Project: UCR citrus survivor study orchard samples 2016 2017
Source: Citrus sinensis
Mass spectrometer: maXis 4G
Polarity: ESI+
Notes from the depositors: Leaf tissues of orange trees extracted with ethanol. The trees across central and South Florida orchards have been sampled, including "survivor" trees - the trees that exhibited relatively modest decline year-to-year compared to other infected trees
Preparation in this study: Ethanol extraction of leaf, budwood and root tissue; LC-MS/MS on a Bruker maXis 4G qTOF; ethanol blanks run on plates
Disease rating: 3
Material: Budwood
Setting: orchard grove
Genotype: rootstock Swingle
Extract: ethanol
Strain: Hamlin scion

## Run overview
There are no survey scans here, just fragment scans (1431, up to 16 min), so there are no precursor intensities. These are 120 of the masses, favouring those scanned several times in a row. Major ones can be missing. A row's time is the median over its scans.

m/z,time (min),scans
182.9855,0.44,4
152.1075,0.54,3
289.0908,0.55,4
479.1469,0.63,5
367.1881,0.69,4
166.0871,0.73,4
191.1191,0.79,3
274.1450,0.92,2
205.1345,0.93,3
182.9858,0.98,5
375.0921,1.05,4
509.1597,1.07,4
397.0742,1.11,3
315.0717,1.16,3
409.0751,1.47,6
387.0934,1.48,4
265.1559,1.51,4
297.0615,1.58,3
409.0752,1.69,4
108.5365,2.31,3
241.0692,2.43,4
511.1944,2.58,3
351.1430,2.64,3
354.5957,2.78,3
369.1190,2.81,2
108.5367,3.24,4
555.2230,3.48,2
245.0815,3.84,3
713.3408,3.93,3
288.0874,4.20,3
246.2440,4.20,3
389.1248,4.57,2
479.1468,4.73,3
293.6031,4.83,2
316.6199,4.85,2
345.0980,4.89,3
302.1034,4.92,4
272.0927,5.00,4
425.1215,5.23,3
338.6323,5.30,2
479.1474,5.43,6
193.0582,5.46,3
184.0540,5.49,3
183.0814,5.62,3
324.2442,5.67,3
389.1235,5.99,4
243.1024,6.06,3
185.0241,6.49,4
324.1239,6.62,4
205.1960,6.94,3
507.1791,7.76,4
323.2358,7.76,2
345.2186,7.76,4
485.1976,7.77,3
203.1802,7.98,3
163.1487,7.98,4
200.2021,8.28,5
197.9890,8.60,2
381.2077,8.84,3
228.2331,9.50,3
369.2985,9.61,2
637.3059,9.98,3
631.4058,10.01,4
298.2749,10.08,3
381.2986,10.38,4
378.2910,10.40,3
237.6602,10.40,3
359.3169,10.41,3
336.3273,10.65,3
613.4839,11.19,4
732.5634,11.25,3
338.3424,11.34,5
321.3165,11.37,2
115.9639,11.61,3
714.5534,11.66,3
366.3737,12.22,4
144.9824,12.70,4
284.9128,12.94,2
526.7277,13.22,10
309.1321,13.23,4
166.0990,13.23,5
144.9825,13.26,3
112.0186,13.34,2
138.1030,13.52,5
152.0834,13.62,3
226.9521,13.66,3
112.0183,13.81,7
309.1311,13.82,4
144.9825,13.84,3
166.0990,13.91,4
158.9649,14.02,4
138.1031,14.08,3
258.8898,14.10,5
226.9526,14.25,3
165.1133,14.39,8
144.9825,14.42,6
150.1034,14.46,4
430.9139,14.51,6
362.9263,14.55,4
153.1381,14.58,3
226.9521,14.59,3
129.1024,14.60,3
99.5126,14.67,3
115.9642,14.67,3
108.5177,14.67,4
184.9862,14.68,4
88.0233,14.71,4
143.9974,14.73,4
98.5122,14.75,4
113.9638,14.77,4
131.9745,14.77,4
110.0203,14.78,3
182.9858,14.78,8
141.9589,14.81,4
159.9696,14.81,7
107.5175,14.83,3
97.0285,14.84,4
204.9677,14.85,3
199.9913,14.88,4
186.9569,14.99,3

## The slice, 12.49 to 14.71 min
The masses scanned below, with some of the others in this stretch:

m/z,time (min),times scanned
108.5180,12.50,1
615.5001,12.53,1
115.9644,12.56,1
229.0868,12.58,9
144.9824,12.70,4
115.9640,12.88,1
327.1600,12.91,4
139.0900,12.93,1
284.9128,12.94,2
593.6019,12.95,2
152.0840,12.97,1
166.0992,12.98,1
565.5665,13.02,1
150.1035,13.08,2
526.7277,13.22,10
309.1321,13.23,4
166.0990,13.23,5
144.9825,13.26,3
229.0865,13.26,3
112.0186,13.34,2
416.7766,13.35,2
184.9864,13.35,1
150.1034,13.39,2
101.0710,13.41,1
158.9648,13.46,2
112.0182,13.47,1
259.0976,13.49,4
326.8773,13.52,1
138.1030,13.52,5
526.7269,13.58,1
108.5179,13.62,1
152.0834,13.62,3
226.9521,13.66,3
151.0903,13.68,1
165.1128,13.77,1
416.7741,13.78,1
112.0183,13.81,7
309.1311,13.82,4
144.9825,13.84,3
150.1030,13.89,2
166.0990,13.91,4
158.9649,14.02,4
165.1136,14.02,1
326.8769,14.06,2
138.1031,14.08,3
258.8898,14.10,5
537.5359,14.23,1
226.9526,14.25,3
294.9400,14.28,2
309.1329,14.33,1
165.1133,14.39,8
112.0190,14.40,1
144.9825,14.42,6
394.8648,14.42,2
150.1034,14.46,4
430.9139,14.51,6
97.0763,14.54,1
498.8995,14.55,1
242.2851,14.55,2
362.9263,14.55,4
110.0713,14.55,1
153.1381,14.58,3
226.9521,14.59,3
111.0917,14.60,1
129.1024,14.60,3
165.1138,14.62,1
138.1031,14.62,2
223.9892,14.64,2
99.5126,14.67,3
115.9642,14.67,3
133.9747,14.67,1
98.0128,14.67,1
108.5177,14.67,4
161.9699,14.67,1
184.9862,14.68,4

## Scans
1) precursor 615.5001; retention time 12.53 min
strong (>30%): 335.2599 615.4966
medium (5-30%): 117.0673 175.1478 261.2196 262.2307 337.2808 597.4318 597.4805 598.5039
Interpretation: Composition C39H67O5+; not identified further. This scan alone may not settle the call.

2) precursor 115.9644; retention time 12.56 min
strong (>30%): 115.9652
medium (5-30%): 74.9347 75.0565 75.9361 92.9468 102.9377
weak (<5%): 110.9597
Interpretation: Likely inorganic or metal-containing ion.

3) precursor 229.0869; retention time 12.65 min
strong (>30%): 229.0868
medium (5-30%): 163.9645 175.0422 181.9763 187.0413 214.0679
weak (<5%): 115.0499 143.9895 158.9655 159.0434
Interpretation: Ion formula probably C14H13O3+.

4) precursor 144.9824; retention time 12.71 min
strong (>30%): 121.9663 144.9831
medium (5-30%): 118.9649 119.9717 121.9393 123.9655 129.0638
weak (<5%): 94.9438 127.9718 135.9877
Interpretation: Likely inorganic or metal-containing ion.

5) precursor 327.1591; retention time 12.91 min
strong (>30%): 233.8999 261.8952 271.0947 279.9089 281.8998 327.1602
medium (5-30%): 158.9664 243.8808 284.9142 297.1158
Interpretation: Composition C20H23O4+; not identified further. This scan alone may not settle the call. Much of the strong signal is not assigned to this ion.

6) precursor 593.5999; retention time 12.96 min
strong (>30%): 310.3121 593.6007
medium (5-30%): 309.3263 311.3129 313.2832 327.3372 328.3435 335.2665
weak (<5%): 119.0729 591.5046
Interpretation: Likely CCCCCCCCCCCCCCCCCC(=O)NCCNC(=O)CCCCCCCCCCCCCCCCC or a close isomer (C38H76N2O2, [M+H]+). Likely class: Fatty Acyls.
Fragment ions:
309.3263 C20H41N2+
310.3121 C20H40NO+
313.2832 C18H37N2O2+
327.3372 C20H43N2O+
593.6007 C38H77N2O2+ (precursor)

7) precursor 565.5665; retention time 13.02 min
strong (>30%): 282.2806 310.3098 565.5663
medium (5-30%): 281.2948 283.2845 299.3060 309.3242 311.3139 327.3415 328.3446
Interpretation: Likely N-[2-(hexadecanoylamino)ethyl]octadecanamide, CCCCCCCCCCCCCCCCCC(=O)NCCNC(=O)CCCCCCCCCCCCCCC or a close isomer (C36H72N2O2, [M+H]+).
Fragment ions:
281.2948 C18H37N2+
282.2806 C18H36NO+
299.3060 C18H39N2O+
309.3242 C20H41N2+
310.3098 C20H40NO+
565.5663 C36H73N2O2+ (precursor)

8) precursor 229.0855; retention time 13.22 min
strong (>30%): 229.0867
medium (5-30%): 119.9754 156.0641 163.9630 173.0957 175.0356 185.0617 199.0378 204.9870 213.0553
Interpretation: Composition C14H13O3+; not identified further. This scan alone may not settle the call.

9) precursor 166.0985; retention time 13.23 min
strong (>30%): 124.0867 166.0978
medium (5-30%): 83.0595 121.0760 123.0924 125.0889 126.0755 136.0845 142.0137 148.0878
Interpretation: Ion C8H12N3O+, likely [M+H]+ of C8H11N3O; structure open. This scan alone may not settle the call.
Fragment ions:
83.0595 C4H7N2+ (loss of C4H5NO)
121.0760 C7H9N2+ (loss of CH3NO)
123.0924 C7H11N2+ (loss of HNCO)
124.0867 C6H10N3+ (loss of C2H2O)
148.0878 C8H10N3+ (loss of H2O)
166.0978 C8H12N3O+ (precursor)
Possible structures for C8H11N3O [M+H]+ (probability):
N-(2,5-dimethylpyrimidin-4-yl)acetamide, CC(=O)Nc1nc(C)ncc1C (in silico) (7%)
CC(=O)Nc1cnc(C)nc1C (in silico) (3%)
CC(=O)Nc1nc(C)cnc1C (in silico) (3%)
something else (87%)

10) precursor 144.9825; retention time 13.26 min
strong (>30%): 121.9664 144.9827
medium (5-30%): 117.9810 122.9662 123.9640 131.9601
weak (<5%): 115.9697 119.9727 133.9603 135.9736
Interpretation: Likely inorganic or metal-containing ion.

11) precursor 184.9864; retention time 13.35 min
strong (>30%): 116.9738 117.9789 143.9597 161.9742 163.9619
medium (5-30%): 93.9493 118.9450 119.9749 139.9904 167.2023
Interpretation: Likely inorganic or metal-containing ion.

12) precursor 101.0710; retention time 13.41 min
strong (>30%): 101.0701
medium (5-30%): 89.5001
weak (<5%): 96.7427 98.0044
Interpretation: Ion formula probably C4H9N2O+. This scan alone may not settle the call.

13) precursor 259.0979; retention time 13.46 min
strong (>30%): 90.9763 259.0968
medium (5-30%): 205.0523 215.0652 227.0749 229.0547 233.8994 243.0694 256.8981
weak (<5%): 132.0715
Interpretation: Composition C15H15O4+; not identified further. This scan alone may not settle the call.

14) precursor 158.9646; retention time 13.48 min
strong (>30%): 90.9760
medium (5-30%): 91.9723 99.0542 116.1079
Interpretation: Likely salt cluster ion. This scan alone may not settle the call.

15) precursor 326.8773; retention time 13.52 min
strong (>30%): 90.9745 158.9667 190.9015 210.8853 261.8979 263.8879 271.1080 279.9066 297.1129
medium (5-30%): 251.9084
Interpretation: Likely inorganic or metal-containing ion. This scan alone may not settle the call.

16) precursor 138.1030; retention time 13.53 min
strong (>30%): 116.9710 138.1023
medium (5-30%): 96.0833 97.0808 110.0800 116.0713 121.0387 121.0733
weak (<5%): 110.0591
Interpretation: Composition C7H12N3+; not identified further. This scan alone may not settle the call.

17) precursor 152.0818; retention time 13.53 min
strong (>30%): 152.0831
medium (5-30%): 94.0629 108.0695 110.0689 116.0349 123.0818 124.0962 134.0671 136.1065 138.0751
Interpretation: Ion formula probably C7H10N3O+.

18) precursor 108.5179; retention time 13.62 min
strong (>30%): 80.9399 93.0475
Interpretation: Likely inorganic or metal-containing ion. This scan alone may not settle the call.

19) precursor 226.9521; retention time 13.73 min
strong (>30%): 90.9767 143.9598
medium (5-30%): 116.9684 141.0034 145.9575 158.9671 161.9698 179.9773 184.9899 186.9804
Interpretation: Likely salt cluster ion. This scan alone may not settle the call.

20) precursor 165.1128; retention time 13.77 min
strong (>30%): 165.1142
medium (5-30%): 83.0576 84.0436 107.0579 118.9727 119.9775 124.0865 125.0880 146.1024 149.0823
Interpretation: Ion formula probably C8H13N4+. This scan alone may not settle the call.

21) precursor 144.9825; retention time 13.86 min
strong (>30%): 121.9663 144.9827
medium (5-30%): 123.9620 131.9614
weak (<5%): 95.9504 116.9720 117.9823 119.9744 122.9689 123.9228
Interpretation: Likely inorganic or metal-containing ion.

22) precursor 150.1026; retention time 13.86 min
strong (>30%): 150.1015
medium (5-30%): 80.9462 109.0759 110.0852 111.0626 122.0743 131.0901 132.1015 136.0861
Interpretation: Composition C8H12N3+; not identified further. This scan alone may not settle the call.

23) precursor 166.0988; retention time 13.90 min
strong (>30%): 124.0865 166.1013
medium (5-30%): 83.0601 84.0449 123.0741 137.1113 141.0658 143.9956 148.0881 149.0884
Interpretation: Ranked ion formulas (unconfirmed): C8H12N3O+ 0.27. Precursor loses H2O to 148.0881. By mass alone: 84.0449 C4H6NO+, 83.0601 C4H7N2+.

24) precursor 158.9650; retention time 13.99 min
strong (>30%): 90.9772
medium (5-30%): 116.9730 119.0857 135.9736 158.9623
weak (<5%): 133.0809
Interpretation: Likely salt cluster ion. This scan alone may not settle the call.

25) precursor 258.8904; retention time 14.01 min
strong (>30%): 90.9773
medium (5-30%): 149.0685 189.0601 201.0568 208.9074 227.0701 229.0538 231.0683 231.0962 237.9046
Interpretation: Probably not a sample metabolite as such: salt cluster ion, CH5O4Cl2Na3K+. This scan alone may not settle the call.

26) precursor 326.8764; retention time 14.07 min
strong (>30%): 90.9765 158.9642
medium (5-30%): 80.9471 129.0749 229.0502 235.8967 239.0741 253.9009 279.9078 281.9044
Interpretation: Likely inorganic or metal-containing ion. This scan alone may not settle the call.

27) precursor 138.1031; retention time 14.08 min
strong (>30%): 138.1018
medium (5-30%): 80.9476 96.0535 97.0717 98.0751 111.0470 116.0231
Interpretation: Ion formula probably C7H12N3+.

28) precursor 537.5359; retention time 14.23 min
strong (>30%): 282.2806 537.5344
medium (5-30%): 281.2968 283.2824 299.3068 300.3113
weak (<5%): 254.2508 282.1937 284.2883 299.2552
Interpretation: [M+H]+ of C34H68N2O2; a weak lead is N-[2-(hexadecanoylamino)ethyl]hexadecanamide, CCCCCCCCCCCCCCCC(=O)NCCNC(=O)CCCCCCCCCCCCCCC or something close to it. Likely class: Fatty Acyls.
Fragment ions:
281.2968 C18H37N2+
282.2806 C18H36NO+
299.3068 C18H39N2O+
537.5344 C34H69N2O2+ (precursor)

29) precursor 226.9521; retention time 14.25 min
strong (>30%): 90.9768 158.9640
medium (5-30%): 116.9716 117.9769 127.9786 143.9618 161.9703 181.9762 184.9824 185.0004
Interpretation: Likely salt cluster ion. This scan alone may not settle the call.

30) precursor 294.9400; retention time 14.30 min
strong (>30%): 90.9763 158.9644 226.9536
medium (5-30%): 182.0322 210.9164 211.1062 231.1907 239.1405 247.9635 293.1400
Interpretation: Likely salt cluster ion.

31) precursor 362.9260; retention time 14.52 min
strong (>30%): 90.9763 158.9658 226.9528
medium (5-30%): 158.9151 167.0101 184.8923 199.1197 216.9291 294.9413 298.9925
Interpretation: Likely salt cluster ion.

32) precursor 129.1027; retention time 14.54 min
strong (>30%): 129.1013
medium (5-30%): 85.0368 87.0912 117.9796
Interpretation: Composition C6H13N2O+; not identified further. This scan alone may not settle the call.

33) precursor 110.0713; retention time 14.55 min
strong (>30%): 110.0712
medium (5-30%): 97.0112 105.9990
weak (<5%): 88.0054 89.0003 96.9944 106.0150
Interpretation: Ion C5H8N3+, likely [M+H]+ of C5H7N3; structure open.

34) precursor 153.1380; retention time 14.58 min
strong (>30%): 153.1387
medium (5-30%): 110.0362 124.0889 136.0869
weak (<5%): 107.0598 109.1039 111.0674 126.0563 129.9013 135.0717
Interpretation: Ion formula probably C9H17N2+. This scan alone may not settle the call.

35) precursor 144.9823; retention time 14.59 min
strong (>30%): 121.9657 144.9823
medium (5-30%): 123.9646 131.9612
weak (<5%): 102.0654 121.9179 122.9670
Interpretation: Likely inorganic or metal-containing ion.

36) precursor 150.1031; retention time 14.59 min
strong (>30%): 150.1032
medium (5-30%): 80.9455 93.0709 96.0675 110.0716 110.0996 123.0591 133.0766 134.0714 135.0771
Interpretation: Composition C8H12N3+; not identified further. This scan alone may not settle the call.

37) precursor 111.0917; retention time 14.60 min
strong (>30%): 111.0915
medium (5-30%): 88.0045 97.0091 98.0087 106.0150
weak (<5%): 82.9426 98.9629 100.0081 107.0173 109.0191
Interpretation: Ion formula probably C6H11N2+. This scan alone may not settle the call.

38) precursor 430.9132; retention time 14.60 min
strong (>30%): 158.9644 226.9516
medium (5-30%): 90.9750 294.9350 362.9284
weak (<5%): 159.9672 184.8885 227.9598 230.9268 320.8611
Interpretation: Likely salt cluster ion.

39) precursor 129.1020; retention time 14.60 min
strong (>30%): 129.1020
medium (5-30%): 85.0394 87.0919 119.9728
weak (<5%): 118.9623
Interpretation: Ion C6H13N2O+, likely [M+H]+ of C6H12N2O; structure open.
Fragment ions:
85.0394 C3H5N2O+ (loss of C3H8)
87.0919 C4H11N2+ (loss of C2H2O)
129.1020 C6H13N2O+ (precursor)
Possible structures for C6H12N2O [M+H]+ (probability):
1-Acetylpiperazine, CC(=O)N1CCNCC1 (13%)
something else (87%)

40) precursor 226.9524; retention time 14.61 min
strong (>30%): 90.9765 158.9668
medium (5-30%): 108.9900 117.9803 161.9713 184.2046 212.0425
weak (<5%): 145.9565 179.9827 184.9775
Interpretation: Likely salt cluster ion.

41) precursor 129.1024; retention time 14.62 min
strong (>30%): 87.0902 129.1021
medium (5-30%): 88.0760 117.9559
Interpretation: Composition C6H13N2O+; not identified further.
Fragment ions:
87.0902 C4H11N2+ (loss of C2H2O)
88.0760 C4H10NO+ (loss of C2H3N)
129.1021 C6H13N2O+ (precursor)

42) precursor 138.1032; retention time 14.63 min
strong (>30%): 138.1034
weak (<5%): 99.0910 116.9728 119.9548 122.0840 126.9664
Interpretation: Ion formula probably C7H12N3+.

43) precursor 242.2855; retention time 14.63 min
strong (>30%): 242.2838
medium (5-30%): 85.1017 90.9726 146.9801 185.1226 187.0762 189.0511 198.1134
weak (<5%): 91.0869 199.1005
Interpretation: Composition C16H36N+; not identified further. This scan alone may not settle the call.

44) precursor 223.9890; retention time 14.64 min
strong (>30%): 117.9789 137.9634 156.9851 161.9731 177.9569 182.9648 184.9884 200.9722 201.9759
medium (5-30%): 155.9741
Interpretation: Likely inorganic or metal-containing ion.

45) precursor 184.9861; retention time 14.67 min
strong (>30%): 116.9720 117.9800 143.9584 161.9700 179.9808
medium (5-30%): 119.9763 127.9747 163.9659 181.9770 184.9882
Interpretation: Likely inorganic or metal-containing ion.

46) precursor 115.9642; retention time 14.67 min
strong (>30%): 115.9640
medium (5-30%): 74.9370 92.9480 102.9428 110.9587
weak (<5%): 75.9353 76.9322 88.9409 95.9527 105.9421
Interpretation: Likely inorganic or metal-containing ion.

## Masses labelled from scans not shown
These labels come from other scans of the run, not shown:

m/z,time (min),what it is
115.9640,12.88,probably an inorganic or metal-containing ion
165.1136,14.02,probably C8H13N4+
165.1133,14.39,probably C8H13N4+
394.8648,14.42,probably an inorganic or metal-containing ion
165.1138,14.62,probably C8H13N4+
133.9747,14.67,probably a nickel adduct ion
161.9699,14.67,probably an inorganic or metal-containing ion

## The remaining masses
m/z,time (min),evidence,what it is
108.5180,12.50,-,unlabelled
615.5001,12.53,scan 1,probably C39H67O5+
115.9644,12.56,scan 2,probably an inorganic or metal-containing ion
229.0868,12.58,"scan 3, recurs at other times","tentatively C14H13O3+ (perhaps background, or a peak's tail)"
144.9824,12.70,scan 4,probably an inorganic or metal-containing ion
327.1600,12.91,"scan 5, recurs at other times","probably C20H23O4+ (the spectrum may be mixed) (perhaps background, or a peak's tail)"
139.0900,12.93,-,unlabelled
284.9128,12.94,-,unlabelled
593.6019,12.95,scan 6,"likely CCCCCCCCCCCCCCCCCC(=O)NCCNC(=O)CCCCCCCCCCCCCCCCC or an isomer, C38H76N2O2 [M+H]+, usually a lab contaminant"
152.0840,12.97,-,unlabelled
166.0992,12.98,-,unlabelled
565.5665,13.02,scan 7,"likely N-[2-(hexadecanoylamino)ethyl]octadecanamide or an isomer, C36H72N2O2 [M+H]+, usually a lab contaminant"
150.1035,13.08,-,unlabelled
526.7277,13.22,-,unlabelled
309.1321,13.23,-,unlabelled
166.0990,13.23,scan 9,probably C8H11N3O [M+H]+
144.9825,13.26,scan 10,probably an inorganic or metal-containing ion
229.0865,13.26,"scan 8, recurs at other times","probably C14H13O3+ (perhaps background, or a peak's tail)"
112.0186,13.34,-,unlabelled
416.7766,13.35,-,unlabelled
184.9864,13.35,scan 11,probably an inorganic or metal-containing ion
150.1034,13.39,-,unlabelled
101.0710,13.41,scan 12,tentatively C4H9N2O+
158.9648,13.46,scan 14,probably a salt cluster ion
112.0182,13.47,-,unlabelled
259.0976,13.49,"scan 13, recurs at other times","probably C15H15O4+ (perhaps background, or a peak's tail)"
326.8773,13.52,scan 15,probably an inorganic or metal-containing ion
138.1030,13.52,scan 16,probably C7H12N3+
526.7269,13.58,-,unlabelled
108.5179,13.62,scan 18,probably an inorganic or metal-containing ion
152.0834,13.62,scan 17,tentatively C7H10N3O+
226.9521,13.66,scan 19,probably a salt cluster ion
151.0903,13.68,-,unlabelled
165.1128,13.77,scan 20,tentatively C8H13N4+
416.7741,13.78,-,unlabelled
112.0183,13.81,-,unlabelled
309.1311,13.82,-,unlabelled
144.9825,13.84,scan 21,probably an inorganic or metal-containing ion
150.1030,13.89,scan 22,probably C8H12N3+
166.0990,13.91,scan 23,unlabelled
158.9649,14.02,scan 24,probably a salt cluster ion
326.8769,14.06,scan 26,probably an inorganic or metal-containing ion
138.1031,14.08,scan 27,tentatively C7H12N3+
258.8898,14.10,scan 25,probably a salt cluster ion
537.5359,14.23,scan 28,"tentatively N-[2-(hexadecanoylamino)ethyl]hexadecanamide or an isomer, C34H68N2O2 [M+H]+, usually a lab contaminant"
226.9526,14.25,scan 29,probably a salt cluster ion
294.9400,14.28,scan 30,probably a salt cluster ion
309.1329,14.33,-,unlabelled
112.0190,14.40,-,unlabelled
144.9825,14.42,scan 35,probably an inorganic or metal-containing ion
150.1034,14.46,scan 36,probably C8H12N3+
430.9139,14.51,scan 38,probably a salt cluster ion
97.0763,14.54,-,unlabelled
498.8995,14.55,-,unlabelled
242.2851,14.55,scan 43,probably C16H36N+
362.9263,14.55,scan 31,probably a salt cluster ion
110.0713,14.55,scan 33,probably C5H7N3 [M+H]+
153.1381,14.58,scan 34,tentatively C9H17N2+
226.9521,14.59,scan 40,probably a salt cluster ion
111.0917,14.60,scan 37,tentatively C6H11N2+
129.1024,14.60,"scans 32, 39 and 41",probably C6H12N2O [M+H]+
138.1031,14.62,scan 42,tentatively C7H12N3+
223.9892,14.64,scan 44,probably an inorganic or metal-containing ion
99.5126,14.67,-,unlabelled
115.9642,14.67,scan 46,probably an inorganic or metal-containing ion
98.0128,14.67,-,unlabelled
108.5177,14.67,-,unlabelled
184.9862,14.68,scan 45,probably an inorganic or metal-containing ion